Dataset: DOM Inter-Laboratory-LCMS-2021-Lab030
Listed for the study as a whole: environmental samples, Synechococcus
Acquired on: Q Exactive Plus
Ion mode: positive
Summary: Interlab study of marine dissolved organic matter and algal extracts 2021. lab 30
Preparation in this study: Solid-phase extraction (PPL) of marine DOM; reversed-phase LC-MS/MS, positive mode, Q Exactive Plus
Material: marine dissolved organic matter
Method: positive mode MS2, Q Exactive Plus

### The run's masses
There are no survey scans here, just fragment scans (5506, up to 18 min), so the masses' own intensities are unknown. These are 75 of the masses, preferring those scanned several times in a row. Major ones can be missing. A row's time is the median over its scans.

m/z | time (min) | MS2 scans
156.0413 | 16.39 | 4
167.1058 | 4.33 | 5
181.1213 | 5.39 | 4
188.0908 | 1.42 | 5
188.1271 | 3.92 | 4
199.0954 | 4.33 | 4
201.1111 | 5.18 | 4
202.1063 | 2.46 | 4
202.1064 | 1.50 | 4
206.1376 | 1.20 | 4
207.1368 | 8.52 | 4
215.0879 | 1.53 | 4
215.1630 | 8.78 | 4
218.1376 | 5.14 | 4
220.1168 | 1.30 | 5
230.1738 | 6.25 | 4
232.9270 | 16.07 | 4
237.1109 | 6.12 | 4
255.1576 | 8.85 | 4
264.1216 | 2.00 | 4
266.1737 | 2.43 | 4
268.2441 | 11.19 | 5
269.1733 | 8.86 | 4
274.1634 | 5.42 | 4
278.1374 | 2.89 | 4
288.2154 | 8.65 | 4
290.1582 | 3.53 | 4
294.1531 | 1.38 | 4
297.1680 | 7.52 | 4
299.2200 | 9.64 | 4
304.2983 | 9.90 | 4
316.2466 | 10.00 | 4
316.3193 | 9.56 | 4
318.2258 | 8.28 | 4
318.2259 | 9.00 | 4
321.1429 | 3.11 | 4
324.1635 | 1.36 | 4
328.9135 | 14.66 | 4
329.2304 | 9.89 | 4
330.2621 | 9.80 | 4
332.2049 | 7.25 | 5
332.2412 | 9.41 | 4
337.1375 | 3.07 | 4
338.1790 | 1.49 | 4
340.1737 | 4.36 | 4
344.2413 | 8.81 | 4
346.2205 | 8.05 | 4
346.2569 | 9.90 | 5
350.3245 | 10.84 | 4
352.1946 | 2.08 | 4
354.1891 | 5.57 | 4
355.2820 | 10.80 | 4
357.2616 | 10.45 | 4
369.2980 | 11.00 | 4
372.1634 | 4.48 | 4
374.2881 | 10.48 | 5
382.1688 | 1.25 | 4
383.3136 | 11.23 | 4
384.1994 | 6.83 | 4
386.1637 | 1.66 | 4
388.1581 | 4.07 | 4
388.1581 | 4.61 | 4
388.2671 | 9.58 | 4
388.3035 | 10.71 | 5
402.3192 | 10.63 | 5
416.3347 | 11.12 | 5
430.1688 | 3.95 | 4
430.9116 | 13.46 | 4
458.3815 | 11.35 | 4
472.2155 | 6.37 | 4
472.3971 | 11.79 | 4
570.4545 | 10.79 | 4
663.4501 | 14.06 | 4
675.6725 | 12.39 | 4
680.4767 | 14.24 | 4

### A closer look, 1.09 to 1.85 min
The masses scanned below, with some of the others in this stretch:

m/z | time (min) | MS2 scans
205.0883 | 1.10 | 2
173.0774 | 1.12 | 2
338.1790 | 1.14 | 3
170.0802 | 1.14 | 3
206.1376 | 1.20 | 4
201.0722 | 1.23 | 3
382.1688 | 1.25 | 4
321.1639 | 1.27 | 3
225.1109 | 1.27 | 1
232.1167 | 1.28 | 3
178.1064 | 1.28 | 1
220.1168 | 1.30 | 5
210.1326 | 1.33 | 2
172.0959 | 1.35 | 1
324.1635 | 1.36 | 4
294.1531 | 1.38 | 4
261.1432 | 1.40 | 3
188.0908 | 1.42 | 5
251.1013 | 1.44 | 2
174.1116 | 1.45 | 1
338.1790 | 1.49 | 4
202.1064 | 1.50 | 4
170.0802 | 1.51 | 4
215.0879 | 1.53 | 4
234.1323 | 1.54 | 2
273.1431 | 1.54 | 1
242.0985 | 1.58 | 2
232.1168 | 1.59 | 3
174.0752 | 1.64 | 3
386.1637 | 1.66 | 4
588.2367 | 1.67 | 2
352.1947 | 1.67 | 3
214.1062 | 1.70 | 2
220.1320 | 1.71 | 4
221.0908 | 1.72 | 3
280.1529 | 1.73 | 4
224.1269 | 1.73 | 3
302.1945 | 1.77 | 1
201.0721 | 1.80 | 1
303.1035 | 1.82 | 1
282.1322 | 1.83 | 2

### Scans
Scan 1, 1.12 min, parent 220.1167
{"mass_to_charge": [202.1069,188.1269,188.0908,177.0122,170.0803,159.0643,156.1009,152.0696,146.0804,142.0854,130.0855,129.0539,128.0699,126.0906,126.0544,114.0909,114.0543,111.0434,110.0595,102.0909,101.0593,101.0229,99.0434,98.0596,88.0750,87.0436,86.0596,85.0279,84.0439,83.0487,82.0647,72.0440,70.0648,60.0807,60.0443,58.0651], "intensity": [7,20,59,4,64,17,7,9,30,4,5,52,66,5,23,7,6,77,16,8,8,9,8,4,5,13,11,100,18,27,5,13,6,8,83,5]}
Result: C9H18NO5+; most likely C9H17NO5 as [M+H]+. No structure assigned. (p = 0.99). Likely class: Organooxygen compounds.
Fragment ions: 58.0651: C3H8N+; 60.0443: C2H6NO+; 60.0807: C3H10N+; 70.0648: C4H8N+; 72.0440: C3H6NO+; 82.0647: C5H8N+; 83.0487: C5H7O+; 84.0439: C4H6NO+; 85.0279: C4H5O2+; 86.0596: C4H8NO+; 87.0436: C4H7O2+; 88.0750: C4H10NO+; 98.0596: C5H8NO+; 99.0434: C5H7O2+; 101.0229: C4H5O3+; 101.0593: C5H9O2+; 102.0909: C5H12NO+; 110.0595: C6H8NO+; 111.0434: C6H7O2+; 114.0543: C5H8NO2+; 114.0909: C6H12NO+; 126.0544: C6H8NO2+; 126.0906: C7H12NO+ (loss of C2H6O4); 128.0699: C6H10NO2+ (loss of C3H8O3); 129.0539: C6H9O3+ (loss of C3H9NO2); 130.0855: C6H12NO2+ (loss of C3H6O3); 142.0854: C7H12NO2+ (loss of C2H6O3); 146.0804: C6H12NO3+ (loss of C3H6O2); 152.0696: C8H10NO2+; 156.1009: C8H14NO2+ (loss of CH2O2 + H2O); 159.0643: C7H11O4+ (loss of C2H7NO); 170.0803: C8H12NO3+; 188.0908: C8H14NO4+ (loss of CH4O); 202.1069: C9H16NO4+ (loss of H2O)

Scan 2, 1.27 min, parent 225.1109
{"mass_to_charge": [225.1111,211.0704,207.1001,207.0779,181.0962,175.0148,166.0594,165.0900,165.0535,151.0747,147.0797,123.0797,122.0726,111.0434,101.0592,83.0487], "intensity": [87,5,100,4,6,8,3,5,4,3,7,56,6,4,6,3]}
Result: C12H17O4+; most likely C12H16O4 as [M+H]+. No structure assigned. (p = 0.83).
Fragment ions: 101.0592: C5H9O2+; 123.0797: C8H11O+; 147.0797: C10H11O+ (loss of C2H6O3); 165.0900: C10H13O2+ (loss of C2H4O2); 207.1001: C12H15O3+ (loss of H2O); 225.1111: C12H17O4+ (precursor)

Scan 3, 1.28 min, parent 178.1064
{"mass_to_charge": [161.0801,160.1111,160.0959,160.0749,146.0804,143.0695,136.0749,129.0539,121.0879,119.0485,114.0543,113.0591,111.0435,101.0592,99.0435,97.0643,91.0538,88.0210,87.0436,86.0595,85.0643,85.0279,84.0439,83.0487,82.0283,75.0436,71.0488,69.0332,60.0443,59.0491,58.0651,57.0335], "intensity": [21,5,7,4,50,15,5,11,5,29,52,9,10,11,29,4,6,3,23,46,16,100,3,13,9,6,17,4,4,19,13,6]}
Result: The ion is C7H16NO4+. (p = 1.00).
Fragment ions: 57.0335: C3H5O+; 58.0651: C3H8N+; 59.0491: C3H7O+; 71.0488: C4H7O+; 75.0436: C3H7O2+; 82.0283: C4H4NO+; 83.0487: C5H7O+; 85.0279: C4H5O2+; 85.0643: C5H9O+ (loss of C2H7NO3); 86.0595: C4H8NO+ (loss of C3H8O3); 87.0436: C4H7O2+ (loss of C3H9NO2); 97.0643: C6H9O+; 99.0435: C5H7O2+; 101.0592: C5H9O2+ (loss of C2H7NO2); 111.0435: C6H7O2+; 113.0591: C6H9O2+; 114.0543: C5H8NO2+; 129.0539: C6H9O3+; 143.0695: C7H11O3+ (loss of H2O + NH3); 146.0804: C6H12NO3+ (loss of CH4O); 160.0959: C7H14NO3+ (loss of H2O); 161.0801: C7H13O4+ (loss of NH3)

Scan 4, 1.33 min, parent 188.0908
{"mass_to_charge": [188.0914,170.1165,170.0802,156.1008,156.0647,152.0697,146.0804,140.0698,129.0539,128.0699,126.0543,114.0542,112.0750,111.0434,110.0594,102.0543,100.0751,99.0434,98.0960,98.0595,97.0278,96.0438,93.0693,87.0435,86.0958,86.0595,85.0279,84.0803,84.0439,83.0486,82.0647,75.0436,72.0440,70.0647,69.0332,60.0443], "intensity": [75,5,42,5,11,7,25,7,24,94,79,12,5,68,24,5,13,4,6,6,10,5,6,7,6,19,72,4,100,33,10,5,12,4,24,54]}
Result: The ion is C8H14NO4+. May be an in-source fragment. (p = 1.00).
Fragment ions: 60.0443: C2H6NO+; 69.0332: C4H5O+; 72.0440: C3H6NO+; 75.0436: C3H7O2+; 82.0647: C5H8N+; 83.0486: C5H7O+; 84.0439: C4H6NO+; 85.0279: C4H5O2+; 86.0595: C4H8NO+; 86.0958: C5H12N+; 87.0435: C4H7O2+; 93.0693: C7H9+ (loss of CH5NO4); 96.0438: C5H6NO+ (loss of C3H8O3); 97.0278: C5H5O2+ (loss of C3H9NO2); 98.0595: C5H8NO+ (loss of C3H6O3); 98.0960: C6H12N+ (loss of C2H2O4); 99.0434: C5H7O2+ (loss of C3H7NO2); 100.0751: C5H10NO+ (loss of C3H4O3); 102.0543: C4H8NO2+ (loss of C4H6O2); 110.0594: C6H8NO+ (loss of C2H6O3); 111.0434: C6H7O2+ (loss of C2H7NO2); 112.0750: C6H10NO+ (loss of C2H4O3); 114.0542: C5H8NO2+ (loss of C3H6O2); 126.0543: C6H8NO2+ (loss of C2H6O2); 128.0699: C6H10NO2+ (loss of C2H4O2); 129.0539: C6H9O3+ (loss of C2H5NO); 140.0698: C7H10NO2+ (loss of CH4O2); 146.0804: C6H12NO3+ (loss of C2H2O); 152.0697: C8H10NO2+ (loss of 2 H2O); 156.0647: C7H10NO3+ (loss of CH4O); 170.0802: C8H12NO3+ (loss of H2O); 188.0914: C8H14NO4+ (precursor)

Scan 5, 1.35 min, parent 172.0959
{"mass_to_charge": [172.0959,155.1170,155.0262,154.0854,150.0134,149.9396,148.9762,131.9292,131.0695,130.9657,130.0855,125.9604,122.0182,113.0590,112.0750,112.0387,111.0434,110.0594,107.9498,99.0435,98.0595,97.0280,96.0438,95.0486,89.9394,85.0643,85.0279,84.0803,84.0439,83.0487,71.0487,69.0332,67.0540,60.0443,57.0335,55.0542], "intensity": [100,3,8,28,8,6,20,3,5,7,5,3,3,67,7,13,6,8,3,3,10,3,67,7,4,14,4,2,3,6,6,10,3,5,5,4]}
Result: The ion is C8H14NO3+. (p = 0.99).
Fragment ions: 55.0542: C4H7+; 57.0335: C3H5O+; 60.0443: C2H6NO+; 67.0540: C5H7+; 69.0332: C4H5O+; 71.0487: C4H7O+; 83.0487: C5H7O+ (loss of C3H7NO2); 84.0439: C4H6NO+ (loss of C4H8O2); 85.0279: C4H5O2+ (loss of C4H9NO); 85.0643: C5H9O+ (loss of C3H5NO2); 95.0486: C6H7O+ (loss of C2H7NO2); 96.0438: C5H6NO+ (loss of C3H8O2); 97.0280: C5H5O2+ (loss of C3H9NO); 98.0595: C5H8NO+ (loss of C3H6O2); 99.0435: C5H7O2+ (loss of C3H7NO); 110.0594: C6H8NO+ (loss of C2H6O2); 111.0434: C6H7O2+ (loss of C2H7NO); 112.0387: C5H6NO2+ (loss of C3H8O); 112.0750: C6H10NO+ (loss of C2H4O2); 113.0590: C6H9O2+ (loss of C2H5NO); 130.0855: C6H12NO2+ (loss of C2H2O); 131.0695: C6H11O3+ (loss of C2H3N); 154.0854: C8H12NO2+ (loss of H2O); 172.0959: C8H14NO3+ (precursor)

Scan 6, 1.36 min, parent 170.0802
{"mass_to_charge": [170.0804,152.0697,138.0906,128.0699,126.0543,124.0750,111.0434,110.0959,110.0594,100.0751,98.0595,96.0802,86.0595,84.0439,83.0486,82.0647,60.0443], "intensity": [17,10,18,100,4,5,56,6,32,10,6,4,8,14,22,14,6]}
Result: The ion is C8H12NO3+. May be an in-source fragment. (p = 1.00).
Fragment ions: 60.0443: C2H6NO+; 82.0647: C5H8N+ (loss of C3H4O3); 83.0486: C5H7O+ (loss of C3H5NO2); 84.0439: C4H6NO+ (loss of C4H6O2); 86.0595: C4H8NO+ (loss of C4H4O2); 98.0595: C5H8NO+ (loss of C3H4O2); 100.0751: C5H10NO+ (loss of C3H2O2); 110.0594: C6H8NO+ (loss of C2H4O2); 111.0434: C6H7O2+ (loss of C2H5NO); 124.0750: C7H10NO+ (loss of CH2O2); 126.0543: C6H8NO2+ (loss of C2H4O); 128.0699: C6H10NO2+ (loss of C2H2O); 152.0697: C8H10NO2+ (loss of H2O); 170.0804: C8H12NO3+ (precursor)

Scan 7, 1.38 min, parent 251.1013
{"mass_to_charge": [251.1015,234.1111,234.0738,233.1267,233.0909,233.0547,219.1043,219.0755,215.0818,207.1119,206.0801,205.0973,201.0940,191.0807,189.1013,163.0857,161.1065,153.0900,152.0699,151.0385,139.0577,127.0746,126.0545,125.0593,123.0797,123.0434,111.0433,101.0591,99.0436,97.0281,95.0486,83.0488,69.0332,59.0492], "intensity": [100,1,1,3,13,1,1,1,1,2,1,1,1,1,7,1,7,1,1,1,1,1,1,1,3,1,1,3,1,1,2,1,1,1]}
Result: The ion is C12H15N2O4+. (p = 1.00).
Fragment ions: 59.0492: C3H7O+; 83.0488: C5H7O+; 95.0486: C6H7O+; 97.0281: C5H5O2+; 99.0436: C5H7O2+; 101.0591: C5H9O2+; 111.0433: C6H7O2+; 123.0434: C7H7O2+; 123.0797: C8H11O+; 125.0593: C7H9O2+; 127.0746: C7H11O2+; 151.0385: C8H7O3+; 153.0900: C9H13O2+ (loss of C3H2N2O2); 161.1065: C10H13N2+ (loss of C2H2O4); 163.0857: C9H11N2O+ (loss of C3H4O3); 189.1013: C11H13N2O+ (loss of CH2O3); 191.0807: C10H11N2O2+ (loss of C2H4O2); 206.0801: C11H12NO3+ (loss of CH3NO); 207.1119: C11H15N2O2+ (loss of CO2); 219.0755: C11H11N2O3+ (loss of CH4O); 233.0909: C12H13N2O3+ (loss of H2O); 234.0738: C12H12NO4+ (loss of NH3); 251.1015: C12H15N2O4+ (precursor)

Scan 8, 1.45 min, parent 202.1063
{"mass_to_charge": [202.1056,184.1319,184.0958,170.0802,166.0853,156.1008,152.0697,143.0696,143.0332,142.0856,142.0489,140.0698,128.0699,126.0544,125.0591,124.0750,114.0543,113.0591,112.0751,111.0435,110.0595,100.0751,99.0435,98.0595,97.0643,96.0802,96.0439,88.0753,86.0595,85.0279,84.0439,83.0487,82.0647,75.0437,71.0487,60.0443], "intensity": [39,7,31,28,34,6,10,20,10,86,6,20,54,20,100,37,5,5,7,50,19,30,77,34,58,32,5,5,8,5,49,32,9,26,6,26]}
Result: The ion is C9H16NO4+. May be an in-source fragment. (p = 1.00).
Fragment ions: 60.0443: C2H6NO+; 71.0487: C4H7O+; 75.0437: C3H7O2+; 82.0647: C5H8N+; 83.0487: C5H7O+; 84.0439: C4H6NO+; 85.0279: C4H5O2+; 86.0595: C4H8NO+; 88.0753: C4H10NO+; 96.0439: C5H6NO+; 96.0802: C6H10N+; 97.0643: C6H9O+; 98.0595: C5H8NO+; 99.0435: C5H7O2+; 100.0751: C5H10NO+; 110.0595: C6H8NO+ (loss of C3H8O3); 111.0435: C6H7O2+ (loss of C3H9NO2); 112.0751: C6H10NO+ (loss of C3H6O3); 113.0591: C6H9O2+ (loss of C3H7NO2); 114.0543: C5H8NO2+ (loss of C4H8O2); 124.0750: C7H10NO+ (loss of C2H6O3); 125.0591: C7H9O2+ (loss of C2H7NO2); 126.0544: C6H8NO2+ (loss of C3H8O2); 128.0699: C6H10NO2+ (loss of C3H6O2); 140.0698: C7H10NO2+ (loss of C2H6O2); 142.0489: C6H8NO3+ (loss of C3H8O); 142.0856: C7H12NO2+ (loss of C2H4O2); 143.0332: C6H7O4+ (loss of C3H9N); 143.0696: C7H11O3+ (loss of C2H5NO); 152.0697: C8H10NO2+; 156.1008: C8H14NO2+ (loss of CH2O2); 166.0853: C9H12NO2+ (loss of 2 H2O); 170.0802: C8H12NO3+ (loss of CH4O); 184.0958: C9H14NO3+ (loss of H2O); 202.1056: C9H16NO4+ (precursor)

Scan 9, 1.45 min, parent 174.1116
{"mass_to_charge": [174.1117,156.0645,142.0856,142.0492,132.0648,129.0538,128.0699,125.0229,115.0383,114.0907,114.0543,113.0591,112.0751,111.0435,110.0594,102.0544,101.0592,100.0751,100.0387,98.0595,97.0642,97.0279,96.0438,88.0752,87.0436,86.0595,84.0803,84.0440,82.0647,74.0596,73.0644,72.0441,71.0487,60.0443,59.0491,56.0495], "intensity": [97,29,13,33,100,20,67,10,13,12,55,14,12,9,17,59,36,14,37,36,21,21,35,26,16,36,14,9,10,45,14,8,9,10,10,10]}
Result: The ion is C8H16NO3+. (p = 1.00).
Fragment ions: 56.0495: C3H6N+; 59.0491: C3H7O+; 60.0443: C2H6NO+; 71.0487: C4H7O+; 72.0441: C3H6NO+; 73.0644: C4H9O+; 74.0596: C3H8NO+; 82.0647: C5H8N+ (loss of C3H8O3); 84.0440: C4H6NO+ (loss of C4H10O2); 84.0803: C5H10N+ (loss of C3H6O3); 86.0595: C4H8NO+ (loss of C4H8O2); 87.0436: C4H7O2+ (loss of C4H9NO); 88.0752: C4H10NO+ (loss of C4H6O2); 96.0438: C5H6NO+; 97.0279: C5H5O2+; 97.0642: C6H9O+ (loss of C2H7NO2); 98.0595: C5H8NO+ (loss of C3H8O2); 100.0387: C4H6NO2+ (loss of C4H10O); 100.0751: C5H10NO+ (loss of C3H6O2); 101.0592: C5H9O2+ (loss of C3H7NO); 102.0544: C4H8NO2+ (loss of C4H8O); 110.0594: C6H8NO+; 111.0435: C6H7O2+; 112.0751: C6H10NO+ (loss of C2H6O2); 113.0591: C6H9O2+ (loss of C2H7NO); 114.0543: C5H8NO2+ (loss of C3H8O); 114.0907: C6H12NO+ (loss of C2H4O2); 115.0383: C5H7O3+ (loss of C3H9N); 128.0699: C6H10NO2+ (loss of C2H6O); 129.0538: C6H9O3+ (loss of C2H7N); 132.0648: C5H10NO3+ (loss of C3H6); 142.0856: C7H12NO2+ (loss of CH4O); 174.1117: C8H16NO3+ (precursor)

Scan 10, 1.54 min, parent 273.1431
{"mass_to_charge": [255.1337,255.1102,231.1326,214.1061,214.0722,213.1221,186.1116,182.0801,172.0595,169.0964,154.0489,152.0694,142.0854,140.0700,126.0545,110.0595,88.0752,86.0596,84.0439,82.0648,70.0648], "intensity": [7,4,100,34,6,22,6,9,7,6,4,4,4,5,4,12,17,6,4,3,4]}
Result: The ion is C12H21N2O5+. (p = 0.99).
Fragment ions: 86.0596: C4H8NO+; 88.0752: C4H10NO+; 110.0595: C6H8NO+; 126.0545: C6H8NO2+; 140.0700: C7H10NO2+; 142.0854: C7H12NO2+; 152.0694: C8H10NO2+; 154.0489: C7H8NO3+; 169.0964: C8H13N2O2+; 172.0595: C7H10NO4+; 182.0801: C9H12NO3+ (loss of C3H9NO2); 186.1116: C9H16NO3+ (loss of C3H5NO2); 213.1221: C10H17N2O3+ (loss of C2H4O2); 214.1061: C10H16NO4+ (loss of C2H5NO); 231.1326: C10H19N2O4+ (loss of C2H2O)

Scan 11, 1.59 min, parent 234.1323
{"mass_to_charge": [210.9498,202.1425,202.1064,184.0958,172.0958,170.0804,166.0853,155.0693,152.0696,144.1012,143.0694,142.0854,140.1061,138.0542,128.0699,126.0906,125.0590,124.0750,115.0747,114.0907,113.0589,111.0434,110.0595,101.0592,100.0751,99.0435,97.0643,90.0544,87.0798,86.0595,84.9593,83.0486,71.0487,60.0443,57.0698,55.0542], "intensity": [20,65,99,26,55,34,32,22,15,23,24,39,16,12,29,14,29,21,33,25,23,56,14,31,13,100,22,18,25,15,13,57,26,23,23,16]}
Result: C10H20NO5+; most likely C10H19NO5 as [M+H]+. No structure assigned. (p = 0.83).
Fragment ions: 55.0542: C4H7+; 57.0698: C4H9+; 60.0443: C2H6NO+; 71.0487: C4H7O+; 83.0486: C5H7O+; 86.0595: C4H8NO+; 87.0798: C5H11O+; 90.0544: C3H8NO2+; 97.0643: C6H9O+; 99.0435: C5H7O2+; 100.0751: C5H10NO+; 101.0592: C5H9O2+; 110.0595: C6H8NO+; 111.0434: C6H7O2+; 113.0589: C6H9O2+; 114.0907: C6H12NO+; 115.0747: C6H11O2+; 124.0750: C7H10NO+; 125.0590: C7H9O2+; 126.0906: C7H12NO+; 128.0699: C6H10NO2+; 138.0542: C7H8NO2+; 140.1061: C8H14NO+ (loss of C2H6O4); 142.0854: C7H12NO2+ (loss of C3H8O3); 143.0694: C7H11O3+ (loss of C3H9NO2); 144.1012: C7H14NO2+ (loss of C3H6O3); 152.0696: C8H10NO2+; 155.0693: C8H11O3+; 166.0853: C9H12NO2+; 170.0804: C8H12NO3+; 172.0958: C8H14NO3+ (loss of C2H6O2); 184.0958: C9H14NO3+; 202.1064: C9H16NO4+ (loss of CH4O)

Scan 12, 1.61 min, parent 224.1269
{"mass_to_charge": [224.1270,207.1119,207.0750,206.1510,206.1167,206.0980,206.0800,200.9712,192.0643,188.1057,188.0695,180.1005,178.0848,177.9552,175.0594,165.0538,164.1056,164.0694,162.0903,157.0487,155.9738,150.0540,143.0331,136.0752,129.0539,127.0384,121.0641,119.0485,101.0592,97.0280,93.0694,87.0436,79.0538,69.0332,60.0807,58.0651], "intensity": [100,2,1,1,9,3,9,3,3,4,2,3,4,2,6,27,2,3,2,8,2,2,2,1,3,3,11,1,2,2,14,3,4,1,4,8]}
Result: Best ion formula, uncertain: C12H18NO3+. (p = 0.82).
Fragment ions: 58.0651: C3H8N+; 60.0807: C3H10N+; 69.0332: C4H5O+; 79.0538: C6H7+; 87.0436: C4H7O2+; 93.0694: C7H9+; 97.0280: C5H5O2+; 101.0592: C5H9O2+; 119.0485: C8H7O+; 121.0641: C8H9O+; 127.0384: C6H7O3+ (loss of C6H11N); 129.0539: C6H9O3+ (loss of C6H9N); 136.0752: C8H10NO+ (loss of C4H8O2); 150.0540: C8H8NO2+ (loss of C4H10O); 162.0903: C10H12NO+ (loss of C2H6O2); 164.0694: C9H10NO2+ (loss of C3H8O); 164.1056: C10H14NO+ (loss of C2H4O2); 165.0538: C9H9O3+ (loss of C3H9N); 178.0848: C10H12NO2+ (loss of C2H6O); 180.1005: C10H14NO2+ (loss of C2H4O); 188.1057: C12H14NO+ (loss of 2 H2O); 206.1167: C12H16NO2+ (loss of H2O); 224.1270: C12H18NO3+ (precursor)

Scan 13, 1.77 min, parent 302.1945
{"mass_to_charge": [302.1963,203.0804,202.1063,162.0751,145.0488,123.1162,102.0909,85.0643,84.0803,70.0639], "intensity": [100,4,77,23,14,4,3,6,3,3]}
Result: [M+H]+ of C15H27NO5, probably CC1(C)CC(O)CC(C)(C)N1CCOC(=O)CCC(=O)O. (p = 0.72).
Fragment ions: 85.0643: C5H9O+; 123.1162: C9H15+; 145.0488: C6H9O4+ (*CCOC(=O)CCC(=O)O); 162.0751: C6H12NO4+; 202.1063: C9H16NO4+; 302.1963: C15H28NO5+ (precursor)
Possible structures for C15H27NO5 [M+H]+ (probability): CC1(C)CC(O)CC(C)(C)N1CCOC(=O)CCC(=O)O (0.72); not listed (0.28)

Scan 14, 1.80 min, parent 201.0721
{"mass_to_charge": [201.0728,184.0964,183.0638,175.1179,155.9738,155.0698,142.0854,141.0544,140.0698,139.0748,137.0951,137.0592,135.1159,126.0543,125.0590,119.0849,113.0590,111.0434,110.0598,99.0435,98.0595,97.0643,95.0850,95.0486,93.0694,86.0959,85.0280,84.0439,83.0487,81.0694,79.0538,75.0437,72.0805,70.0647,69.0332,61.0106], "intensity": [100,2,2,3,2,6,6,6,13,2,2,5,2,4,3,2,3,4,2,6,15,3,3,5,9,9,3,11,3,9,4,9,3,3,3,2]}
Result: Fragments with one fitting formula: 126.0543 C6H8NO2+, 75.0437 C3H7O2+. No formula scored well. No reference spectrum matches.

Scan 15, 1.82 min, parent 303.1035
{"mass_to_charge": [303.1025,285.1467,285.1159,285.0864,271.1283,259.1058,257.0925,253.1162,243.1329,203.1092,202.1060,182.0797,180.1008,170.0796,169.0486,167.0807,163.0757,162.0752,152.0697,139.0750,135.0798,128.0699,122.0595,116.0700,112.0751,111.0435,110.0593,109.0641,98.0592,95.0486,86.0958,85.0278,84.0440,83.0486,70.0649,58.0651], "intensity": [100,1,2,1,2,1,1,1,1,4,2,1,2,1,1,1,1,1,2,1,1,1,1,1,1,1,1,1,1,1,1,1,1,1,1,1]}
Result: Fragments with one fitting formula: 152.0697 C8H10NO2+, 139.0750 C8H11O2+, 135.0798 C9H11O+, 111.0435 C6H7O2+, 109.0641 C7H9O+, 98.0592 C5H8NO+, 95.0486 C6H7O+, 86.0958 C5H12N+, 85.0278 C4H5O2+, 84.0440 C4H6NO+, 83.0486 C5H7O+, 70.0649 C4H8N+, 58.0651 C3H8N+. Commonly read as 86.0958 (leucine or isoleucine immonium), 84.0440 (glutamate or glutamine fragment), 70.0649 (proline immonium), though other structures fit. No formula scored well. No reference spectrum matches.

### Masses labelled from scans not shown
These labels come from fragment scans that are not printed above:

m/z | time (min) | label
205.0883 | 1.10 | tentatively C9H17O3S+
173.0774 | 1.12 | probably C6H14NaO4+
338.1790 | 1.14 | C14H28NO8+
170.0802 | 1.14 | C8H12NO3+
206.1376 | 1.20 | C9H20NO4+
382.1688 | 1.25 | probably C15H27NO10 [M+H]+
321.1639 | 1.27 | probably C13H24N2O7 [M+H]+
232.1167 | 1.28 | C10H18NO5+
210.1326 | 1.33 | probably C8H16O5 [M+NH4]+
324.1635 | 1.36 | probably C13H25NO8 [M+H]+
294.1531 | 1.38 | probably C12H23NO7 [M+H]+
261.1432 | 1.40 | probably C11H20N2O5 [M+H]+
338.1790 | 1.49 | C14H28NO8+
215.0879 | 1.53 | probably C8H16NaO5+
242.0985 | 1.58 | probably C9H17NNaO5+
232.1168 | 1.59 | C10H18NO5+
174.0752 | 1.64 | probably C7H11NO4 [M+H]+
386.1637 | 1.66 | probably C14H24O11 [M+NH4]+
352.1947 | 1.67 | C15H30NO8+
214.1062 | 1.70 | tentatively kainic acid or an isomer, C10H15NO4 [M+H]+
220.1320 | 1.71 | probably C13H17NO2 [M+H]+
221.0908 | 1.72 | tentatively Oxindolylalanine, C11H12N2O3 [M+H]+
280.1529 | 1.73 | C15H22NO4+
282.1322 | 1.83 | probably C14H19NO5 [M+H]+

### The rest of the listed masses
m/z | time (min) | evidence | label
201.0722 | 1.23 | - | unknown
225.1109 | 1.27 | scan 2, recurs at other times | probably C12H16O4 [M+H]+ (perhaps background, or a peak's tail)
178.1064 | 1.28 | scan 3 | C7H16NO4+
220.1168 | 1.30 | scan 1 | probably C9H17NO5 [M+H]+
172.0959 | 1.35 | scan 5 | C8H14NO3+
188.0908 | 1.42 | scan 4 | C8H14NO4+
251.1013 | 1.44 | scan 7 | C12H15N2O4+
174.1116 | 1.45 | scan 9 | C8H16NO3+
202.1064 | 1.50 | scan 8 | C9H16NO4+
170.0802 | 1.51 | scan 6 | C8H12NO3+
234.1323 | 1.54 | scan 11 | probably C10H19NO5 [M+H]+
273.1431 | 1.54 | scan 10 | C12H21N2O5+
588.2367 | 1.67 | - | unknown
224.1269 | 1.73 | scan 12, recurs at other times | tentatively C12H18NO3+ (perhaps background, or a peak's tail)
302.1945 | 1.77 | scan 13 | likely CC1(C)CC(O)CC(C)(C)N1CCOC(=O)CCC(=O)O, C15H27NO5 [M+H]+, usually a lab contaminant
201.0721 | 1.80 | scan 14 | unknown
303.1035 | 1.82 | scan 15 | unknown